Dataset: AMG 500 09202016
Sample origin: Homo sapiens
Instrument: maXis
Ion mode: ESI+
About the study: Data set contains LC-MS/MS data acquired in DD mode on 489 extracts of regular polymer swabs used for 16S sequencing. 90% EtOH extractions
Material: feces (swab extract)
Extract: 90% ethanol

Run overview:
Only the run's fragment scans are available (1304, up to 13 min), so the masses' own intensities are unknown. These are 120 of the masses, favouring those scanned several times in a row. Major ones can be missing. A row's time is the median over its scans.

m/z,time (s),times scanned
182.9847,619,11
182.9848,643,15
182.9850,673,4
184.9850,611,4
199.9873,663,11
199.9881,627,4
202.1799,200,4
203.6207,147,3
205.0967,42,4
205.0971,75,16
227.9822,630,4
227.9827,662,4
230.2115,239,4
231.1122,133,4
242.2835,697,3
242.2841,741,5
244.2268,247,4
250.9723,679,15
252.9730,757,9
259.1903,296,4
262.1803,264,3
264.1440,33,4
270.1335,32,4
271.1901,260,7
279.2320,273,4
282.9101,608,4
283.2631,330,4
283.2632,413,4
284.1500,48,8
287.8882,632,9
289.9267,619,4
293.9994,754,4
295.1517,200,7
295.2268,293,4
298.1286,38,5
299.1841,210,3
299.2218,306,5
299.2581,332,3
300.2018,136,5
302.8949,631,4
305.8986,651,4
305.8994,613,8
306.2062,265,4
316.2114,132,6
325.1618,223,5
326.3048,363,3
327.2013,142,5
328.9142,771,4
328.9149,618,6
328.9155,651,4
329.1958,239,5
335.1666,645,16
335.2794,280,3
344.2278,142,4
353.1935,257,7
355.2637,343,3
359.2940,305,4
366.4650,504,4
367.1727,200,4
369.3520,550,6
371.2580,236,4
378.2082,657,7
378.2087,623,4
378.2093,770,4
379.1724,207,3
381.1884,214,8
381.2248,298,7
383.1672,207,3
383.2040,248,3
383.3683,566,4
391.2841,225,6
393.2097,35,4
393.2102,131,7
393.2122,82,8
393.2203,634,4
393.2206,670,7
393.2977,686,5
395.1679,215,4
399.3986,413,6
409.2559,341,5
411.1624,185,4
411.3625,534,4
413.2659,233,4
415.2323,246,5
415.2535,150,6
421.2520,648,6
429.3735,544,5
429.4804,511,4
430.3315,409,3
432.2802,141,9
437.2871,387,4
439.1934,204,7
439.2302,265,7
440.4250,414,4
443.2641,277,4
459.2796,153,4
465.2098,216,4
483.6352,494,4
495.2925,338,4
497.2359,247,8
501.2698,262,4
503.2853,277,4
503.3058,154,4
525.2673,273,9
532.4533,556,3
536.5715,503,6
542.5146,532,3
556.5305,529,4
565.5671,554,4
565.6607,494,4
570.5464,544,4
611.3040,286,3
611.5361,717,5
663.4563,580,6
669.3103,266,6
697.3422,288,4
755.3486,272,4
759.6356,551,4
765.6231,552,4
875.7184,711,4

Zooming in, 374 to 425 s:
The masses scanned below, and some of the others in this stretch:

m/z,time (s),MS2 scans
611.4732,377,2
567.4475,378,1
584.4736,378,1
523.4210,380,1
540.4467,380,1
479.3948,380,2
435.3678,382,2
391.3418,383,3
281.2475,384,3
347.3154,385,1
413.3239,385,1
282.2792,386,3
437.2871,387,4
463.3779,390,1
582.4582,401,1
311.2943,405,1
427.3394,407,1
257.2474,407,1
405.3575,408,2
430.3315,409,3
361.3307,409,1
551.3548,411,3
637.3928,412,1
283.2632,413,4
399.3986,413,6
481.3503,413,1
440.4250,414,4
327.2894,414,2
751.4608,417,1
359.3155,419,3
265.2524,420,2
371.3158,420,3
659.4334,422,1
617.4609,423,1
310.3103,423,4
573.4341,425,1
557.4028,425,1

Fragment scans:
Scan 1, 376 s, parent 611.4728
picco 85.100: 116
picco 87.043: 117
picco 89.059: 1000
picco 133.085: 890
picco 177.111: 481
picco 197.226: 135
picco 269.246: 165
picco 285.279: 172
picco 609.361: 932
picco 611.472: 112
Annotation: [M+H]+ of C32H66O10; a weak lead is CCCCCCCCCCCCCCOCCOCCOCCOCCOCCOCCOCCOCCOCCO or something close to it. Estimated probability 0.51.
Annotated peaks:
611.472 = C32H67O10+ precursor
269.246 = C17H33O2+
197.226 = C14H29+
177.111 = C8H17O4+
133.085 = C6H13O3+
89.059 = C4H9O2+
87.043 = C4H7O2+
85.100 = C6H13+
Ranked candidates for C32H66O10 [M+H]+:
CCCCCCCCCCCCCCOCCOCCOCCOCCOCCOCCOCCOCCOCCO: 0.40
none of these: 0.60

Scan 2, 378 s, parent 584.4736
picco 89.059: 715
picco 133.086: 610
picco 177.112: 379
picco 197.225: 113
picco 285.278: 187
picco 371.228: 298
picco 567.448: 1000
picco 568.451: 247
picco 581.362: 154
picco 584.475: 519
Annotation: Fragments with one fitting formula: 133.086 C6H13O3+, 89.059 C4H9O2+. Often a marker: 133.086 (polyethylene glycol unit), 89.059 (polyethylene glycol unit); isomers are possible. No confident formula. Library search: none.

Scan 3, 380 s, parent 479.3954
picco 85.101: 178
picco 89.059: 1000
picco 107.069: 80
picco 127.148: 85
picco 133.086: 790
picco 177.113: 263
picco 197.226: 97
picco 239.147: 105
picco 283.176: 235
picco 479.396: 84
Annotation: Ion C26H55O7+, likely [M+H]+ of C26H54O7; structure open. Estimated probability 0.98.
Annotated peaks:
479.396 = C26H55O7+ precursor
239.147 = C10H23O6+
197.226 = C14H29+
127.148 = C9H19+
107.069 = C4H11O3+
85.101 = C6H13+
Ranked candidates for C26H54O7 [M+H]+:
3,6,9,12,15,18-Hexaoxadotriacontan-1-ol, CCCCCCCCCCCCCCOCCOCCOCCOCCOCCOCCO: 0.47
none of these: 0.53

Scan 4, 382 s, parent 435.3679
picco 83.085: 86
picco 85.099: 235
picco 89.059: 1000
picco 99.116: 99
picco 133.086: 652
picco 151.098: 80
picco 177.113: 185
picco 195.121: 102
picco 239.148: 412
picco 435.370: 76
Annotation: Ion C24H51O6+, likely [M+H]+ of C24H50O6; structure open. Estimated probability 0.98.
Annotated peaks:
435.370 = C24H51O6+ precursor
239.148 = C10H23O6+ (loss of C14H28)
195.121 = C8H19O5+
99.116 = C7H15+
83.085 = C6H11+
Ranked candidates for C24H50O6 [M+H]+:
CCCCCCCCCCCCCCOCCOCCOCCOCCOCCO: 0.47
none of these: 0.53

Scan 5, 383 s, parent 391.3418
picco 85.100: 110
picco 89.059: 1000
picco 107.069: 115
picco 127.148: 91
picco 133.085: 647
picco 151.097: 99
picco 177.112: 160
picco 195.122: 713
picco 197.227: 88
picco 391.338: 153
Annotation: Ion C22H47O5+, likely [M+H]+ of C22H46O5; structure open. Estimated probability 0.99.
Annotated peaks:
391.338 = C22H47O5+ precursor
195.122 = C8H19O5+ (loss of C14H28)
127.148 = C9H19+
107.069 = C4H11O3+
Ranked candidates for C22H46O5 [M+H]+:
2-[2-[2-(2-tetradecoxyethoxy)ethoxy]ethoxy]ethanol, CCCCCCCCCCCCCCOCCOCCOCCOCCO: 0.48
none of these: 0.52

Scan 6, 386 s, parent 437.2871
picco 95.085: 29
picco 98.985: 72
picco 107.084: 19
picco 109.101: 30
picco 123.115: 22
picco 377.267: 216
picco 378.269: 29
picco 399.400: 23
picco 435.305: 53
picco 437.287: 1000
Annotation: Tentative composition C23H42NaO6+. Estimated probability 0.65.
Annotated peaks:
437.287 = C23H42NaO6+ precursor
377.267 = C23H37O4+
109.101 = C8H13+
95.085 = C7H11+

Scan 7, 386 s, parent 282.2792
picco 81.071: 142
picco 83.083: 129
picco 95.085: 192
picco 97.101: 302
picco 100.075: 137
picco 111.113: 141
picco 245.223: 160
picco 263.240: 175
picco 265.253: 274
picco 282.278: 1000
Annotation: Ion formula C18H36NO+; adduct and structure open.

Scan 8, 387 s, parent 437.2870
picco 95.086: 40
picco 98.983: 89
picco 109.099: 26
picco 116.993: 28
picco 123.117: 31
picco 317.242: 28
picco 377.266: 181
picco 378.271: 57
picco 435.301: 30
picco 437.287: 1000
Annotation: Ion formula C23H42NaO6+; adduct and structure open. Estimated probability 0.92.
Annotated peaks:
437.287 = C23H42NaO6+ precursor
123.117 = C9H15+
95.086 = C7H11+

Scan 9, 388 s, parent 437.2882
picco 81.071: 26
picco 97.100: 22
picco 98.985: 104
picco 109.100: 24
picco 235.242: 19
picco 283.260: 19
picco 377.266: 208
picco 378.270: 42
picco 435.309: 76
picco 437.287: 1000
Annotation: Tentative composition C23H42NaO6+. A better scan would help confirm this. Estimated probability 0.90.
Annotated peaks:
437.287 = C23H42NaO6+ precursor
377.266 = C23H37O4+
235.242 = C17H31+
109.100 = C8H13+
97.100 = C7H13+

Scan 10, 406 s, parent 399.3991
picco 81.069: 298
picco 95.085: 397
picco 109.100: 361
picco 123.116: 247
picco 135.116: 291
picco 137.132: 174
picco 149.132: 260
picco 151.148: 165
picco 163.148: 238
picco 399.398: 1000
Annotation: Ion formula C29H51+; adduct and structure open. Estimated probability 0.92.
Annotated peaks:
399.398 = C29H51+ precursor
163.148 = C12H19+
151.148 = C11H19+
149.132 = C11H17+
137.132 = C10H17+
135.116 = C10H15+
123.116 = C9H15+
109.100 = C8H13+
95.085 = C7H11+
81.069 = C6H9+

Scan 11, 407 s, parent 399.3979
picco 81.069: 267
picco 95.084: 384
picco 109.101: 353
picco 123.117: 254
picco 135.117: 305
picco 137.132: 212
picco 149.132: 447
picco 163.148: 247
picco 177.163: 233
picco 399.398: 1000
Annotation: Fragments with one fitting formula: 163.148 C12H19+, 149.132 C11H17+, 137.132 C10H17+, 135.117 C10H15+, 123.117 C9H15+, 109.101 C8H13+. No confident formula. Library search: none.

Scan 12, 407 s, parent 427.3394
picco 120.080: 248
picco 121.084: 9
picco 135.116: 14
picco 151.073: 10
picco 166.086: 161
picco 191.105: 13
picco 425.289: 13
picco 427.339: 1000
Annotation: Fragments with one fitting formula: 135.116 C10H15+, 120.080 C8H10N+. Often a marker: 120.080 (phenylalanine immonium); isomers are possible. No confident formula. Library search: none.

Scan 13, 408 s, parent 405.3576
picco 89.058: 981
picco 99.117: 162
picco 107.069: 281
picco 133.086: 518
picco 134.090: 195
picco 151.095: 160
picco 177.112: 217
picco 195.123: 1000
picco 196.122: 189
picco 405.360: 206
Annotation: Ion formula C23H49O5+; adduct and structure open. A better scan would help confirm this.

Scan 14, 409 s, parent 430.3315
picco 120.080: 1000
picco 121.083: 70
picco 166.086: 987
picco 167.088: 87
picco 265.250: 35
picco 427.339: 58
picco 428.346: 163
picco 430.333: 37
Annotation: Tentatively the lipid FA 18:1 amide of phenylalanine (C27H43NO3, [M+H]+). Estimated probability 0.60.
Annotated peaks:
430.333 = C27H44NO3+ precursor
166.086 = C9H12NO2+
120.080 = C8H10N+

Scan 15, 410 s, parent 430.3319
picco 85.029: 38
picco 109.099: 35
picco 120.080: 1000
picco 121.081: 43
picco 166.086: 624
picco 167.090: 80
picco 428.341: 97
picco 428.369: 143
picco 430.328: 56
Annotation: Tentatively the lipid FA 18:1 amide of phenylalanine (C27H43NO3, [M+H]+). A better scan would help confirm this. Estimated probability 0.56.
Annotated peaks:
430.328 = C27H44NO3+ precursor
166.086 = C9H12NO2+
120.080 = C8H10N+

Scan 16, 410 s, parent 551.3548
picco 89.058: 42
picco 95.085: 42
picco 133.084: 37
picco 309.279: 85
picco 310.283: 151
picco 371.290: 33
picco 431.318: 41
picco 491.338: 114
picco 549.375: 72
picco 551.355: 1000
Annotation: Neutral losses: C6H12O6 to 371.290. Fragments with one fitting formula: 95.085 C7H11+. No confident formula. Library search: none.

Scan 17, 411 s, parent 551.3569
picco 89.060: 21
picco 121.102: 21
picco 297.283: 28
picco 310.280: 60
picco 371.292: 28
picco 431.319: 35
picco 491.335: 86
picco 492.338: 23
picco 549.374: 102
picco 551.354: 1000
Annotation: Tentative composition C31H51O8+.

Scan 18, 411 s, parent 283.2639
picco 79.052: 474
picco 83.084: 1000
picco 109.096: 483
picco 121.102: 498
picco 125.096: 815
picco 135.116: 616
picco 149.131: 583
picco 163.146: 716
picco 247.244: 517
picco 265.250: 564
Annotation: Fragments with one fitting formula: 125.096 C8H13O+. No confident formula. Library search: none.

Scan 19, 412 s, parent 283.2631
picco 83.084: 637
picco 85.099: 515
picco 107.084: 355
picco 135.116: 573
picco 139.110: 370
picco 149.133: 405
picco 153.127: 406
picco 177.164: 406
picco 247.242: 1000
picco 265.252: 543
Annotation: Ion C18H35O2+, likely [M+H]+ of C18H34O2; structure open. A better scan would help confirm this. Estimated probability 0.80.
Annotated peaks:
265.252 = C18H33O+ (loss of H2O)
153.127 = C10H17O+ (loss of C8H18O)
149.133 = C11H17+
135.116 = C10H15+
83.084 = C6H11+

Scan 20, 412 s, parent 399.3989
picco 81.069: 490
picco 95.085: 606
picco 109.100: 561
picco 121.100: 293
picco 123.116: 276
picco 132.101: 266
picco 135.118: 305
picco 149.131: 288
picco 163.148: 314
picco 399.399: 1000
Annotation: Fragments with one fitting formula: 149.131 C11H17+, 123.116 C9H15+, 109.100 C8H13+, 95.085 C7H11+. No confident formula. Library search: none.

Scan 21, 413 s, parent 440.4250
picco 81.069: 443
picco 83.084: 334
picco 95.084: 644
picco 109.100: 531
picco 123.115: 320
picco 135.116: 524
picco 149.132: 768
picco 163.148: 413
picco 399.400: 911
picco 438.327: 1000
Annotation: Ion formula C31H54N+; adduct and structure open. This ion alone may not settle the call. Estimated probability 0.90.
Annotated peaks:
149.132 = C11H17+
135.116 = C10H15+
123.115 = C9H15+
109.100 = C8H13+
95.084 = C7H11+
81.069 = C6H9+

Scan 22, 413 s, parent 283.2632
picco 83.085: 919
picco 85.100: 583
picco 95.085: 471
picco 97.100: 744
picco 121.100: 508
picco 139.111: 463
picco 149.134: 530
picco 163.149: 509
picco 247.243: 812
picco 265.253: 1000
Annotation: Ion formula C18H35O2+; adduct and structure open.

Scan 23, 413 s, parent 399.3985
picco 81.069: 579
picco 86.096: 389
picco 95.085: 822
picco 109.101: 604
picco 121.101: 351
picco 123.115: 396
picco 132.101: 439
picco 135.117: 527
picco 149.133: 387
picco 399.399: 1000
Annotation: Fragments with one fitting formula: 121.101 C9H13+, 109.101 C8H13+, 95.085 C7H11+, 86.096 C5H12N+, 81.069 C6H9+. Often a marker: 86.096 (leucine or isoleucine immonium); isomers are possible. No confident formula. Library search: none.

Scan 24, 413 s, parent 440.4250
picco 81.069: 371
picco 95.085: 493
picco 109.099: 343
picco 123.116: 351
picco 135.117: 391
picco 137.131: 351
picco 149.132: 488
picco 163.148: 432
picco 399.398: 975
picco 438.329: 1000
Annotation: Tentative composition C31H54N+. This ion alone may not settle the call. Estimated probability 0.89.
Annotated peaks:
399.398 = C29H51+ (loss of C2H3N)
163.148 = C12H19+
149.132 = C11H17+
137.131 = C10H17+
135.117 = C10H15+
123.116 = C9H15+
95.085 = C7H11+
81.069 = C6H9+

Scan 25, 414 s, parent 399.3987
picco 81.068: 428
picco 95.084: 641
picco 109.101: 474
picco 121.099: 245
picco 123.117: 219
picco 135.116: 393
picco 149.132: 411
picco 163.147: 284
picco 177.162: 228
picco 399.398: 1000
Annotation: Ion formula C29H51+; adduct and structure open. Estimated probability 0.92.
Annotated peaks:
399.398 = C29H51+ precursor
177.162 = C13H21+
163.147 = C12H19+
149.132 = C11H17+
135.116 = C10H15+
123.117 = C9H15+
109.101 = C8H13+
95.084 = C7H11+

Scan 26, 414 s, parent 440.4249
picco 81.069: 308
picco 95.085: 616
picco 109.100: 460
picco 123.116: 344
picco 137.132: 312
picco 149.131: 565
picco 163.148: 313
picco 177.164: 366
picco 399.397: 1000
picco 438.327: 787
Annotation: Tentative composition C31H54N+. This ion alone may not settle the call. Estimated probability 0.90.
Annotated peaks:
399.397 = C29H51+ (loss of C2H3N)
163.148 = C12H19+
149.131 = C11H17+
137.132 = C10H17+
123.116 = C9H15+
109.100 = C8H13+
95.085 = C7H11+
81.069 = C6H9+

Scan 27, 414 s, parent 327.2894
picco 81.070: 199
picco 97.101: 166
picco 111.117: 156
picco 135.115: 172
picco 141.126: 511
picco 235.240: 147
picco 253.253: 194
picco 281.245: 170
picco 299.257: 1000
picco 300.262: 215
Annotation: Ion C20H39O3+, likely [M+H]+ of C20H38O3; structure open. Estimated probability 0.94.
Annotated peaks:
299.257 = C18H35O3+ (loss of C2H4)
281.245 = C18H33O2+ (loss of C2H6O)
235.240 = C17H31+ (loss of C3H8O3)
141.126 = C9H17O+ (loss of C11H22O2)
111.117 = C8H15+
97.101 = C7H13+
81.070 = C6H9+
Ranked candidates for C20H38O3 [M+H]+:
ethyl 10-oxooctadecanoate, CCCCCCCCC(=O)CCCCCCCCC(=O)OCC: 0.25
none of these: 0.75

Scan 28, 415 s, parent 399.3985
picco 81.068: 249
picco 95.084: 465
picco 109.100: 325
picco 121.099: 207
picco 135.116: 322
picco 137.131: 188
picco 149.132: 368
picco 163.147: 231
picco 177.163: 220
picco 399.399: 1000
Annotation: Fragments with one fitting formula: 163.147 C12H19+, 149.132 C11H17+, 135.116 C10H15+. No confident formula. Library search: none.

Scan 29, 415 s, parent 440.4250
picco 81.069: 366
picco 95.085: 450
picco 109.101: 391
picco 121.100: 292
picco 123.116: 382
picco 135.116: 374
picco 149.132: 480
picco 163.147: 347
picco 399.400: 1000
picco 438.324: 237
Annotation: Ion formula C31H54N+; adduct and structure open. This ion alone may not settle the call. Estimated probability 0.90.
Annotated peaks:
163.147 = C12H19+
149.132 = C11H17+
135.116 = C10H15+
123.116 = C9H15+
121.100 = C9H13+
109.101 = C8H13+
95.085 = C7H11+
81.069 = C6H9+

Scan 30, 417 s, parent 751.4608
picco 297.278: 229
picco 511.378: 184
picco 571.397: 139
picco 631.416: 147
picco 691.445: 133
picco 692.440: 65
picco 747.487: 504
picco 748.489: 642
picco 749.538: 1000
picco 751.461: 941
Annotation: Neutral losses: C6H12O6 to 571.397. No confident formula. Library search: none.

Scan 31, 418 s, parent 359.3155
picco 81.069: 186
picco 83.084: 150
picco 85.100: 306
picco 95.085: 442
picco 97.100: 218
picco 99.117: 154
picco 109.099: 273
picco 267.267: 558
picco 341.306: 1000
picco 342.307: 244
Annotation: Probably MG 18:0, C21H42O4, as [M+H]+. Estimated probability 0.76.
Annotated peaks:
267.267 = C18H35O+ (loss of C3H8O3)
99.117 = C7H15+
97.100 = C7H13+
95.085 = C7H11+
85.100 = C6H13+
81.069 = C6H9+

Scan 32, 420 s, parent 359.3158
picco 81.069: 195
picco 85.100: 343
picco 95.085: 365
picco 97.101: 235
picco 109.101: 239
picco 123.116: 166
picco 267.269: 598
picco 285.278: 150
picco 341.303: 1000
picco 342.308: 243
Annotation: Probably MG 18:0, C21H42O4, as [M+H]+. Estimated probability 0.77.
Annotated peaks:
341.303 = C21H41O3+ (loss of H2O)
285.278 = C18H37O2+ (loss of C3H6O2)
123.116 = C9H15+
109.101 = C8H13+
97.101 = C7H13+
95.085 = C7H11+
85.100 = C6H13+
81.069 = C6H9+

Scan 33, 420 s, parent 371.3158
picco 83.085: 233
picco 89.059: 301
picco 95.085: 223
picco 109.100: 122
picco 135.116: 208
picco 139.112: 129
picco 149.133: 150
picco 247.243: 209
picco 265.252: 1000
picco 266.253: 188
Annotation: Ion C22H43O4+, likely [M+H]+ of C22H42O4; structure open. Estimated probability 0.97.
Annotated peaks:
265.252 = C18H33O+ (loss of C4H10O3)
149.133 = C11H17+
139.112 = C9H15O+
135.116 = C10H15+
109.100 = C8H13+
95.085 = C7H11+
83.085 = C6H11+
Ranked candidates for C22H42O4 [M+H]+:
12-butanoyloxyoctadecanoic acid, CCCCCCC(CCCCCCCCCCC(=O)O)OC(=O)CCC: 0.09
9-butanoyloxyoctadecanoic acid, CCCCCCCCCC(CCCCCCCC(=O)O)OC(=O)CCC: 0.06
none of these: 0.85

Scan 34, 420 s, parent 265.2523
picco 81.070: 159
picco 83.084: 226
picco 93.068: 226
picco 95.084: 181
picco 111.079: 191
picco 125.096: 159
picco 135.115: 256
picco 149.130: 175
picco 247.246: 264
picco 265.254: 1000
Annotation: Fragments with one fitting formula: 125.096 C8H13O+, 81.070 C6H9+. No confident formula. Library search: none.

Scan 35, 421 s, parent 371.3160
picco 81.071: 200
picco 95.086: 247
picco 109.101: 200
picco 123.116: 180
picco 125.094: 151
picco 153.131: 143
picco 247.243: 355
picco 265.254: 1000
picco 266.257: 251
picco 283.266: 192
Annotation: Tentative composition C22H43O4+.

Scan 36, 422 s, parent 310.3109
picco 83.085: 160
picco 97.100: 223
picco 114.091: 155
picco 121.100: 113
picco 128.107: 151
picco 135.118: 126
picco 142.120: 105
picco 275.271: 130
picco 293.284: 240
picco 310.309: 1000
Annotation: Tentative composition C20H40NO+.

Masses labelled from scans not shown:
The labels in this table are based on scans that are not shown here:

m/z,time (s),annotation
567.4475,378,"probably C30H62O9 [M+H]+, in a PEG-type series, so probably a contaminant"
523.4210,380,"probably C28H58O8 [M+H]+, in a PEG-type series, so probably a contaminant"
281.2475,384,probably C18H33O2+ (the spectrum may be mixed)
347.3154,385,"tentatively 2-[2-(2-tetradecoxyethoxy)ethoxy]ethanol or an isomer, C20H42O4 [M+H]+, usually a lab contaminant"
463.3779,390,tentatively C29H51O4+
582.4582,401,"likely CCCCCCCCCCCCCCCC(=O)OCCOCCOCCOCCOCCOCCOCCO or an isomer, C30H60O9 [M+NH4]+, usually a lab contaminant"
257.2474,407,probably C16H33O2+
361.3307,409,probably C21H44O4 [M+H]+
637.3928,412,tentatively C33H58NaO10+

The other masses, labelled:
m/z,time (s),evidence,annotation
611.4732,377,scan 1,"tentatively CCCCCCCCCCCCCCOCCOCCOCCOCCOCCOCCOCCOCCOCCO or an isomer, C32H66O10 [M+H]+, usually a lab contaminant"
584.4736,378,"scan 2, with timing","probably [M+NH4]+ of the molecule that gives 567.4475 (C30H62O9), in a PEG-type series, so probably a contaminant"
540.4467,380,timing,"probably [M+NH4]+ of the molecule that gives 523.4210 (C28H58O8), in a PEG-type series, so probably a contaminant"
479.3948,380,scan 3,"probably C26H54O7 [M+H]+, in a PEG-type series, so probably a contaminant"
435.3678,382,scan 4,"probably C24H50O6 [M+H]+, in a PEG-type series, so probably a contaminant"
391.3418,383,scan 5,"probably C22H46O5 [M+H]+, in a PEG-type series, so probably a contaminant"
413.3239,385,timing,"probably [M+Na]+ of the molecule that gives 391.3418 (C22H46O5), in a PEG-type series, so probably a contaminant"
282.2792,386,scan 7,probably C18H36NO+
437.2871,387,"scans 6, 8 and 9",tentatively C23H42NaO6+
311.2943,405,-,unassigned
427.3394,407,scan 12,unassigned
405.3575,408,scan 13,probably C23H49O5+
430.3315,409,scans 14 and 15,"tentatively FA 18:1 amide of phenylalanine, C27H43NO3 [M+H]+"
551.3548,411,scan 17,tentatively C31H51O8+
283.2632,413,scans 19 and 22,probably C18H34O2 [M+H]+
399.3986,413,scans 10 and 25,C29H51+
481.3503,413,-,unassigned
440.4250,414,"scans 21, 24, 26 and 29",probably C31H54N+
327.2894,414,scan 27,probably C20H38O3 [M+H]+
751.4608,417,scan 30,unassigned
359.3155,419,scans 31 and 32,"likely MG 18:0, C21H42O4 [M+H]+"
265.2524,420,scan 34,unassigned
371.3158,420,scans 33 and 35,probably C22H42O4 [M+H]+
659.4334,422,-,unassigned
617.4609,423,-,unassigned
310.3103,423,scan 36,tentatively C20H40NO+
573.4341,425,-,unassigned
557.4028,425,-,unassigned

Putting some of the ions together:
- At 378 s, 2 masses probably come from one molecule, C30H62O9, in a PEG-type series, so probably a contaminant: 567.4475 [M+H]+ and 584.4736 [M+NH4]+.
- At 380 s, 2 masses probably come from one molecule, C28H58O8, in a PEG-type series, so probably a contaminant: 523.4210 [M+H]+ and 540.4467 [M+NH4]+.
- At 383 s, 2 masses probably come from one molecule, C22H46O5, in a PEG-type series, so probably a contaminant: 391.3418 [M+H]+ and 413.3239 [M+Na]+.